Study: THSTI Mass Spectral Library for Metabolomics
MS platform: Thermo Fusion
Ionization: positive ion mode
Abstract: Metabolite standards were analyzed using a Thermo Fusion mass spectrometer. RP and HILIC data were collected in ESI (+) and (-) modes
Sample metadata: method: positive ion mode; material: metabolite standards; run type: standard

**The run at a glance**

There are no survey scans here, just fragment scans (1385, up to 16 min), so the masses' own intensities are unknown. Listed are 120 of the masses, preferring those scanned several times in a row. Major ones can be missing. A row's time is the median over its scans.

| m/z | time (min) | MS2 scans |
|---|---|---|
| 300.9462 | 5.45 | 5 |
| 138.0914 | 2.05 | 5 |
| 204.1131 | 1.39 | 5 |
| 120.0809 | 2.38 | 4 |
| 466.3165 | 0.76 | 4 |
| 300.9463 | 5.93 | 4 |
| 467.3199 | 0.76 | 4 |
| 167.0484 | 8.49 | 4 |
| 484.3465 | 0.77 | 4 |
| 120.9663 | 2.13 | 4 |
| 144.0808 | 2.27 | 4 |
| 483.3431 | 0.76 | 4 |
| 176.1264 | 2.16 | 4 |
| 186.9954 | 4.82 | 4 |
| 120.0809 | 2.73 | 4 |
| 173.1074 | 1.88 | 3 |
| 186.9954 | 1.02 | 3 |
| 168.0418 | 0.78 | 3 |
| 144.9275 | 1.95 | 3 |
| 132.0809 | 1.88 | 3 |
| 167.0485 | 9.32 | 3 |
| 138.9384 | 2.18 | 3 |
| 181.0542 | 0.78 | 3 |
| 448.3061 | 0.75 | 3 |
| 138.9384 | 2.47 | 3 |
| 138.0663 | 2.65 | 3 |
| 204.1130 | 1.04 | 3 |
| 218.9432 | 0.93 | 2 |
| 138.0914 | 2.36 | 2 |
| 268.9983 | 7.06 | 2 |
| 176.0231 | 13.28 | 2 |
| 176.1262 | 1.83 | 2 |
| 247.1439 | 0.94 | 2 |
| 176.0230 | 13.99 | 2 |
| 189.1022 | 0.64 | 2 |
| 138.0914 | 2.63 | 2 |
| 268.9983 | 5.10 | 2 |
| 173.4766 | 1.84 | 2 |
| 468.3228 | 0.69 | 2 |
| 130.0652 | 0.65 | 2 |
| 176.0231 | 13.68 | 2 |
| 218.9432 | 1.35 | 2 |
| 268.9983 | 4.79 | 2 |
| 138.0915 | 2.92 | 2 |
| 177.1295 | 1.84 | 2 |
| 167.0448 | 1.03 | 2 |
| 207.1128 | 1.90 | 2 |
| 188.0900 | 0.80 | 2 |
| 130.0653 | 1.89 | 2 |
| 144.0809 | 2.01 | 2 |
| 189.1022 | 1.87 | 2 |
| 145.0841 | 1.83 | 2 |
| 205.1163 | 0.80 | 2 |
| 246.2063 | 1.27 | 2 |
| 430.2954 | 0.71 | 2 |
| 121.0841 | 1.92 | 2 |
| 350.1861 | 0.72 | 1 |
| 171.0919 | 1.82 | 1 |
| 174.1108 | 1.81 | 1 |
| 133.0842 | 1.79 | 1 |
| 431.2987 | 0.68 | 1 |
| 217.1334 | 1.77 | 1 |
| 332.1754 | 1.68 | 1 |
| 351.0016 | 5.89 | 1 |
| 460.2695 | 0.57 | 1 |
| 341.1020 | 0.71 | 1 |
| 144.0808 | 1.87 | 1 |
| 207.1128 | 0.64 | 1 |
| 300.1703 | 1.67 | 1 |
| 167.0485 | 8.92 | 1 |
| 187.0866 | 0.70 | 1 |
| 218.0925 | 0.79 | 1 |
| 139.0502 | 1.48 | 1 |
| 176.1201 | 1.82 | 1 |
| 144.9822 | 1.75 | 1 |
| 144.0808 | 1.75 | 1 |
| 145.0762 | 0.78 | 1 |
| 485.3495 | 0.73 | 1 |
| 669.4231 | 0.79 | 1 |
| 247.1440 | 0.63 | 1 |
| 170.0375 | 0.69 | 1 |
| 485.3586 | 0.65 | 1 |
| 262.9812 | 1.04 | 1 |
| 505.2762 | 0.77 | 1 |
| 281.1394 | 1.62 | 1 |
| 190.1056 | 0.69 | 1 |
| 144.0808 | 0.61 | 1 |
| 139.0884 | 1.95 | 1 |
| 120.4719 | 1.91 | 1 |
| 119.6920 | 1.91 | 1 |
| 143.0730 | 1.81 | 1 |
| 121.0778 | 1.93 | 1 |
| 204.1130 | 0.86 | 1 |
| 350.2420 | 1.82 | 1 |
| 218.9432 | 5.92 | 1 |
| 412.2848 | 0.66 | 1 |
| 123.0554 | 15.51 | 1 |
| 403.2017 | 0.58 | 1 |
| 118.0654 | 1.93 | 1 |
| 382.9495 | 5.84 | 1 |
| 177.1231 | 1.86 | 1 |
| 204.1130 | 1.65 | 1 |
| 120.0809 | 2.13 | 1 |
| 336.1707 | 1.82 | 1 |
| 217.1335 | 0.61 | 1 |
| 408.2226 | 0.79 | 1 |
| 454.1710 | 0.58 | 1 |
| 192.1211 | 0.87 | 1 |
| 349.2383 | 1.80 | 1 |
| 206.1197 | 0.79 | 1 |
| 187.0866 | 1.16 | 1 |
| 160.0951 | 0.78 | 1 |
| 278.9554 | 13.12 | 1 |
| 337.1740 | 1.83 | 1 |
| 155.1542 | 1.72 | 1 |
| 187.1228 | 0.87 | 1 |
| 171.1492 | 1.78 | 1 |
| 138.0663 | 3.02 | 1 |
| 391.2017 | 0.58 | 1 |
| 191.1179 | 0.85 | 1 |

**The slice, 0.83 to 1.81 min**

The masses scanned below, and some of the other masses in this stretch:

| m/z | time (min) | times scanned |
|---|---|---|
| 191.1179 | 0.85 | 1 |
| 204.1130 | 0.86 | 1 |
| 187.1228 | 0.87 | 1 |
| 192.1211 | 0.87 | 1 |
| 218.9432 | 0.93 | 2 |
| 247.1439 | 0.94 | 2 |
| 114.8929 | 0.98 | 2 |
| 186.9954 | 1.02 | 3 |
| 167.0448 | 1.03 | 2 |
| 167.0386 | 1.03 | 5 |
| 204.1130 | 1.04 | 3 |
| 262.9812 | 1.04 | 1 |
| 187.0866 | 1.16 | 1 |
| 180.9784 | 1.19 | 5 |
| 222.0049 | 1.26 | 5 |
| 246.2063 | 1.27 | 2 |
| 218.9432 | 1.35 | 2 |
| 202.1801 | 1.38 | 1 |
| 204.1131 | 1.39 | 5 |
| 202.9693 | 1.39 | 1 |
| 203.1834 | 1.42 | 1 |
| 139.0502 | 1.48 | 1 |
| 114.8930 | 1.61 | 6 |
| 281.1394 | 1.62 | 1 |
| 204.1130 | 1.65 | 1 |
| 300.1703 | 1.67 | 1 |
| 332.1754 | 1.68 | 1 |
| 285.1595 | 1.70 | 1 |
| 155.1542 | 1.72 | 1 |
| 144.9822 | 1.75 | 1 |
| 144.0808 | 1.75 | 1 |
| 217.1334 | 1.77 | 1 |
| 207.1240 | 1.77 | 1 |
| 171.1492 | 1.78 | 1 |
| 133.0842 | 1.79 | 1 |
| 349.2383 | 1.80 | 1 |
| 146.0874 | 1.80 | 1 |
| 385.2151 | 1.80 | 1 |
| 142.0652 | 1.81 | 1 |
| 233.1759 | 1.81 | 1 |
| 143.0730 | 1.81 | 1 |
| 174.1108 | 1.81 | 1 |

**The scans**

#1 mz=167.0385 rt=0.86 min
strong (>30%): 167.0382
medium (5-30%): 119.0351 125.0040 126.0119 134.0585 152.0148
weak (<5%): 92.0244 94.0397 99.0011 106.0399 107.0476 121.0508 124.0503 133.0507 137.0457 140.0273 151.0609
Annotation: Neutral formula C6H6N4S ([M+H]+); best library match Thiopurine s-methylether, SMILES [nH]1cnc2c(SC)ncnc12. Stereochemistry is not determined.
Peaks: 167.0382 = precursor; 152.0148 = C5H4N4S+•; 140.0273 = C5H6N3S+ (HCN lost); 134.0585 = C6H6N4+•; 133.0507 = C6H5N4+ (H2S lost); 126.0119 = C4H4N3S+ (C2H3N lost); 125.0040 = C4H3N3S+•; 121.0508 = C5H5N4+ (CH2S lost); 119.0351 = C5H3N4+ (CH4S lost); 106.0399 = C5H4N3+ (CH3NS lost); 99.0011 = C3H3N2S+ (C3H4N2 lost); 94.0397 = C4H4N3+ (C2H3NS lost); 92.0244 = C4H2N3+ (C2H5NS lost)

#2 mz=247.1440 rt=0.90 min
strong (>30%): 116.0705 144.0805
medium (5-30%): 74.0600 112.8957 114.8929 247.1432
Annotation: The ion is C14H19N2O2+. (p = 0.97). Likely class: Indoles and derivatives.
Peaks: 247.1432 = precursor; 144.0805 = C10H10N+; 116.0705 = C5H10NO2+; 74.0600 = C3H8NO+

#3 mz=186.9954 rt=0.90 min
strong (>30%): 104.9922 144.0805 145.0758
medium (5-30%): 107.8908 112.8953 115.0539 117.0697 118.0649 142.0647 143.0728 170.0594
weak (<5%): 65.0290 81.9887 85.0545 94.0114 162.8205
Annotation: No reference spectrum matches. No formula scored well.

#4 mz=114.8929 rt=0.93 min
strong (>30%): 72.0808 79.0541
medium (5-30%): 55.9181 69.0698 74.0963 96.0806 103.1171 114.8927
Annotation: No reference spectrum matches. No formula scored well.

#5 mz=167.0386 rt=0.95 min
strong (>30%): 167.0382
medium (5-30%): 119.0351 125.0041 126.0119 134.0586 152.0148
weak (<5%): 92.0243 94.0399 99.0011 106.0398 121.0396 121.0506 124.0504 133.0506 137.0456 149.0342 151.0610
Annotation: Level 2: Thiopurine s-methylether | C6H6N4S | [M+H]+ | CSc1ncnc2[nH]cnc12. (Organoheterocyclic compounds > Imidazopyrimidines).
Peaks: 167.0382 = precursor; 152.0148 = C5H4N4S+•; 134.0586 = C6H6N4+•; 133.0506 = C6H5N4+ (H2S lost); 126.0119 = C4H4N3S+ (C2H3N lost); 125.0041 = C4H3N3S+•; 121.0506 = C5H5N4+ (CH2S lost); 119.0351 = C5H3N4+ (CH4S lost); 106.0398 = C5H4N3+ (CH3NS lost); 99.0011 = C3H3N2S+ (C3H4N2 lost); 94.0399 = C4H4N3+ (C2H3NS lost)

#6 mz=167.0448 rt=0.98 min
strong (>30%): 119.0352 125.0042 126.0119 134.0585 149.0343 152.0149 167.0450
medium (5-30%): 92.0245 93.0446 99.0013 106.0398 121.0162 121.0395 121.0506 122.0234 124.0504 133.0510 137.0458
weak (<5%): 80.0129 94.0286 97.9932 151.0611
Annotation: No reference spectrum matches. No formula scored well. Neutral losses: H2O to 149.0343, CH2O2 to 121.0395. Small ions: 137.0458 C5H5N4O+, 121.0506 C5H5N4+, 119.0352 C5H3N4+, 106.0398 C5H4N3+, 93.0446 C5H5N2+, 92.0245 C4H2N3+.

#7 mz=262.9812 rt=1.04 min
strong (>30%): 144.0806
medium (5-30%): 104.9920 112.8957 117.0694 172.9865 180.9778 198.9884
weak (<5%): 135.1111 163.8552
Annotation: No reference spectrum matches. No formula scored well.

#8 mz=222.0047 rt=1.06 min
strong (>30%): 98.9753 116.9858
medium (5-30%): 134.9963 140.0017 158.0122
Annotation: Reads as calcium adduct ion (CaC6H9NO4Na+). (p = 0.94)

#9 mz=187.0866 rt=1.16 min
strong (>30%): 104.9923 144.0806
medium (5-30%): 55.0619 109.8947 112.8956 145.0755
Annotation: Ion C11H11N2O+, likely [M+H]+ of C11H10N2O; structure open. Some main peaks are unassigned, so the spectrum may be mixed.

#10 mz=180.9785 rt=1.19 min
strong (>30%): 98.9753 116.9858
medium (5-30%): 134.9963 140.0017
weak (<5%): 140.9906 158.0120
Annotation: Likely inorganic or metal-containing ion. (p = 0.80)

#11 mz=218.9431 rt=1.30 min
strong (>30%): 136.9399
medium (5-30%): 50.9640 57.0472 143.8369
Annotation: Likely inorganic or metal-containing ion. (p = 0.65)

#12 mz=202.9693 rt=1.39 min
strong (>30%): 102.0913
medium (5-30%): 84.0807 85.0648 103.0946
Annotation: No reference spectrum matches. No formula scored well.

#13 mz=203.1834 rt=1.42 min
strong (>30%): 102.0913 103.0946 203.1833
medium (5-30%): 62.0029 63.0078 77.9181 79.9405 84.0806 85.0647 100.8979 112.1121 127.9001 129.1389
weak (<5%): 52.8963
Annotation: Likely 4-Hydroxy-1-(2-hydroxyethyl)-2,2,6,6-tetramethylpiperidine, CC1(C)CC(O)CC(C)(C)N1CCO (C11H23NO2, [M+H]+). (p = 0.73) Likely class: Piperidines. The selected precursor is its M+1 isotope peak.

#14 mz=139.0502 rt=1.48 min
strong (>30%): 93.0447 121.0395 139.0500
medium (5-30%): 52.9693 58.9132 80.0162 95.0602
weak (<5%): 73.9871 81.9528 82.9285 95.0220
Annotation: Likely Urocanic acid, O=C(O)C=Cc1cnc[nH]1 (C6H6N2O2, [M+H]+). (p = 0.79). Likely class: Azoles.
Candidates for C6H6N2O2 [M+H]+, with the chance of each: Urocanic acid, O=C(O)C=Cc1cnc[nH]1: 0.79; none of these: 0.21
Peaks: 139.0500 = precursor; 121.0395 = C6H5N2O+ (H2O lost); 95.0602 = C5H7N2+ (CO2 lost); 93.0447 = C5H5N2+ (CH2O2 lost)

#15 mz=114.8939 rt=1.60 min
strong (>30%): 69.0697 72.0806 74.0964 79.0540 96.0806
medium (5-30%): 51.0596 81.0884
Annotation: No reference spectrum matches. No formula scored well.

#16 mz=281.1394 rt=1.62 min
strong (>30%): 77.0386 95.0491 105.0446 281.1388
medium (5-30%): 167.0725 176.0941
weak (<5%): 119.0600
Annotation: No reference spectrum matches. Formula candidates: C16H17N4O+ 0.78. Top candidate: [M+H]+ of C16H16N4O. If C16H17N4O+: peaks explained: 119.0600 C7H7N2+, 105.0446 C6H5N2+, 95.0491 C6H7O+, 77.0386 C6H5+.

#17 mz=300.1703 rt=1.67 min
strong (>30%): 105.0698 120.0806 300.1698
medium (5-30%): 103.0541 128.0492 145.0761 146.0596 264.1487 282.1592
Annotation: Ion C17H22N3O2+, likely [M+H]+ of C17H21N3O2; structure open. (p = 0.86).
Peaks: 300.1698 = precursor; 282.1592 = C17H20N3O+ (H2O lost); 264.1487 = C17H18N3+ (2 H2O lost); 146.0596 = C9H8NO+; 145.0761 = C9H9N2+; 128.0492 = C9H6N+; 120.0806 = C8H10N+; 105.0698 = C8H9+; 103.0541 = C8H7+

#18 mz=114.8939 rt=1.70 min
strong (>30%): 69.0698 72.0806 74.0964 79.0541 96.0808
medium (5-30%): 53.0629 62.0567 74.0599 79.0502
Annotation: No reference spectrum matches. No formula scored well.

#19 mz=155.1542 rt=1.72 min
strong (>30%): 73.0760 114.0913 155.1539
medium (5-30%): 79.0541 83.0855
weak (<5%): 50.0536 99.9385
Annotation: The ion is C9H19N2+.

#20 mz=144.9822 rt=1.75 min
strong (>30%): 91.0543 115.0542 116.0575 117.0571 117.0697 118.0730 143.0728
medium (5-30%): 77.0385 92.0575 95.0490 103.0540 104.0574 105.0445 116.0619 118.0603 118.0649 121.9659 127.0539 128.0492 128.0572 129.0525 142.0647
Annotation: Likely inorganic or metal-containing ion. A better scan would help confirm this. (p = 0.78)

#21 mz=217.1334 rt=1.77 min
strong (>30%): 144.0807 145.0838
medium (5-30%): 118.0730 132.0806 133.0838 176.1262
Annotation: Ion formula probably C13H17N2O+. The call may need more than this one scan. Some main peaks are unassigned, so the spectrum may be mixed.

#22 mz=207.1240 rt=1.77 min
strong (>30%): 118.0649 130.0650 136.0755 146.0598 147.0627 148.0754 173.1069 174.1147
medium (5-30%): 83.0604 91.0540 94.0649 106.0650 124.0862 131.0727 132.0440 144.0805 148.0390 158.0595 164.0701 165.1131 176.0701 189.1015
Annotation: The ion is C10H15N4O+. A better scan would help confirm this. (p = 0.91).
Peaks: 165.1131 = C8H13N4+ (C2H2O lost); 148.0754 = C9H10NO+ (CH5N3 lost); 146.0598 = C9H8NO+ (CH7N3 lost); 136.0755 = C8H10NO+ (C2H5N3 lost); 132.0440 = C8H6NO+ (C2H9N3 lost); 131.0727 = C9H9N+•; 130.0650 = C9H8N+ (CH7N3O lost); 124.0862 = C6H10N3+ (C4H5NO lost); 118.0649 = C8H8N+ (C2H7N3O lost); 106.0650 = C7H8N+; 94.0649 = C6H8N+; 91.0540 = C7H7+; 83.0604 = C4H7N2+

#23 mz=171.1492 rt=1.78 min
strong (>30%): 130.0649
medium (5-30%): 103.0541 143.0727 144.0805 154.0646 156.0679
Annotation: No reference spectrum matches. No formula scored well.

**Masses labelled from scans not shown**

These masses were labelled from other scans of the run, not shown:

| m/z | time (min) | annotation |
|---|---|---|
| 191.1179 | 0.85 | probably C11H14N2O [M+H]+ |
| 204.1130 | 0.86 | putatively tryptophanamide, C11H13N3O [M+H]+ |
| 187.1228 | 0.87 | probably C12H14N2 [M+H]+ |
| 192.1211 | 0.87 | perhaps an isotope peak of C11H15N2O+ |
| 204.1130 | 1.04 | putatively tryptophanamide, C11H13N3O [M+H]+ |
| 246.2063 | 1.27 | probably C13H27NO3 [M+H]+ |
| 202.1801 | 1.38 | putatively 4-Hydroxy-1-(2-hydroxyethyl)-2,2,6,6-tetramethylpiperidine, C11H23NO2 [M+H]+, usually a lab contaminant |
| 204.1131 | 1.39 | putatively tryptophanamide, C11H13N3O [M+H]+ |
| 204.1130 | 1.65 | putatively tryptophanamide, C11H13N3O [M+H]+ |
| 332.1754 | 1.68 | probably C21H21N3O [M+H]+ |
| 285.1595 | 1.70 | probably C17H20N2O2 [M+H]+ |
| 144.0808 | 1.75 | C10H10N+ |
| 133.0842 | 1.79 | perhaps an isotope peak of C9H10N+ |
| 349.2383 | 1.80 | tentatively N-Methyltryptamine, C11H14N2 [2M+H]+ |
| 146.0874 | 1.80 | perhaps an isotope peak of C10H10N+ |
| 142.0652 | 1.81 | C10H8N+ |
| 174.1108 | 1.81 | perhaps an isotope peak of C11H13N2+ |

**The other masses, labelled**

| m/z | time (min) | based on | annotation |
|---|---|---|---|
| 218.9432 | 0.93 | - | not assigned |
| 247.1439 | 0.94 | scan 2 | C14H19N2O2+ |
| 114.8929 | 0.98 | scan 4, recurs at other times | not assigned (perhaps background, or a peak's tail) |
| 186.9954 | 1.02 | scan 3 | not assigned |
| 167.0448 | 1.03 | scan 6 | not assigned |
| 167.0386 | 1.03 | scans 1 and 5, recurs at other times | putatively Thiopurine s-methylether, C6H6N4S [M+H]+ (perhaps background, or a peak's tail) |
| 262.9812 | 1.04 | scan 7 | not assigned |
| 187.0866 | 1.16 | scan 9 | probably C11H10N2O [M+H]+ (the spectrum may be mixed) |
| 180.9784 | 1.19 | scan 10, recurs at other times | probably an inorganic or metal-containing ion (perhaps background, or a peak's tail) |
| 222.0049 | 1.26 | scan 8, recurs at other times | probably a calcium adduct ion (perhaps background, or a peak's tail) |
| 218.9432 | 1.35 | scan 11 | probably an inorganic or metal-containing ion |
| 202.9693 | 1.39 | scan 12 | not assigned |
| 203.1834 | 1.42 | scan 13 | perhaps an isotope peak of C11H24NO2+ |
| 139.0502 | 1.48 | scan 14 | likely Urocanic acid, C6H6N2O2 [M+H]+ |
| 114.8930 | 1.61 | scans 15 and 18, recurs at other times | not assigned (perhaps background, or a peak's tail) |
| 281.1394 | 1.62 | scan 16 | not assigned |
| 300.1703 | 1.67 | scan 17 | probably C17H21N3O2 [M+H]+ |
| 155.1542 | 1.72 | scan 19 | probably C9H19N2+ |
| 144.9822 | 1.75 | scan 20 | probably an inorganic or metal-containing ion |
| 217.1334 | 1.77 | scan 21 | tentatively C13H17N2O+ (the spectrum may be mixed) |
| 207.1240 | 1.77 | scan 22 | probably C10H15N4O+ |
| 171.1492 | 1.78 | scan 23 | not assigned |
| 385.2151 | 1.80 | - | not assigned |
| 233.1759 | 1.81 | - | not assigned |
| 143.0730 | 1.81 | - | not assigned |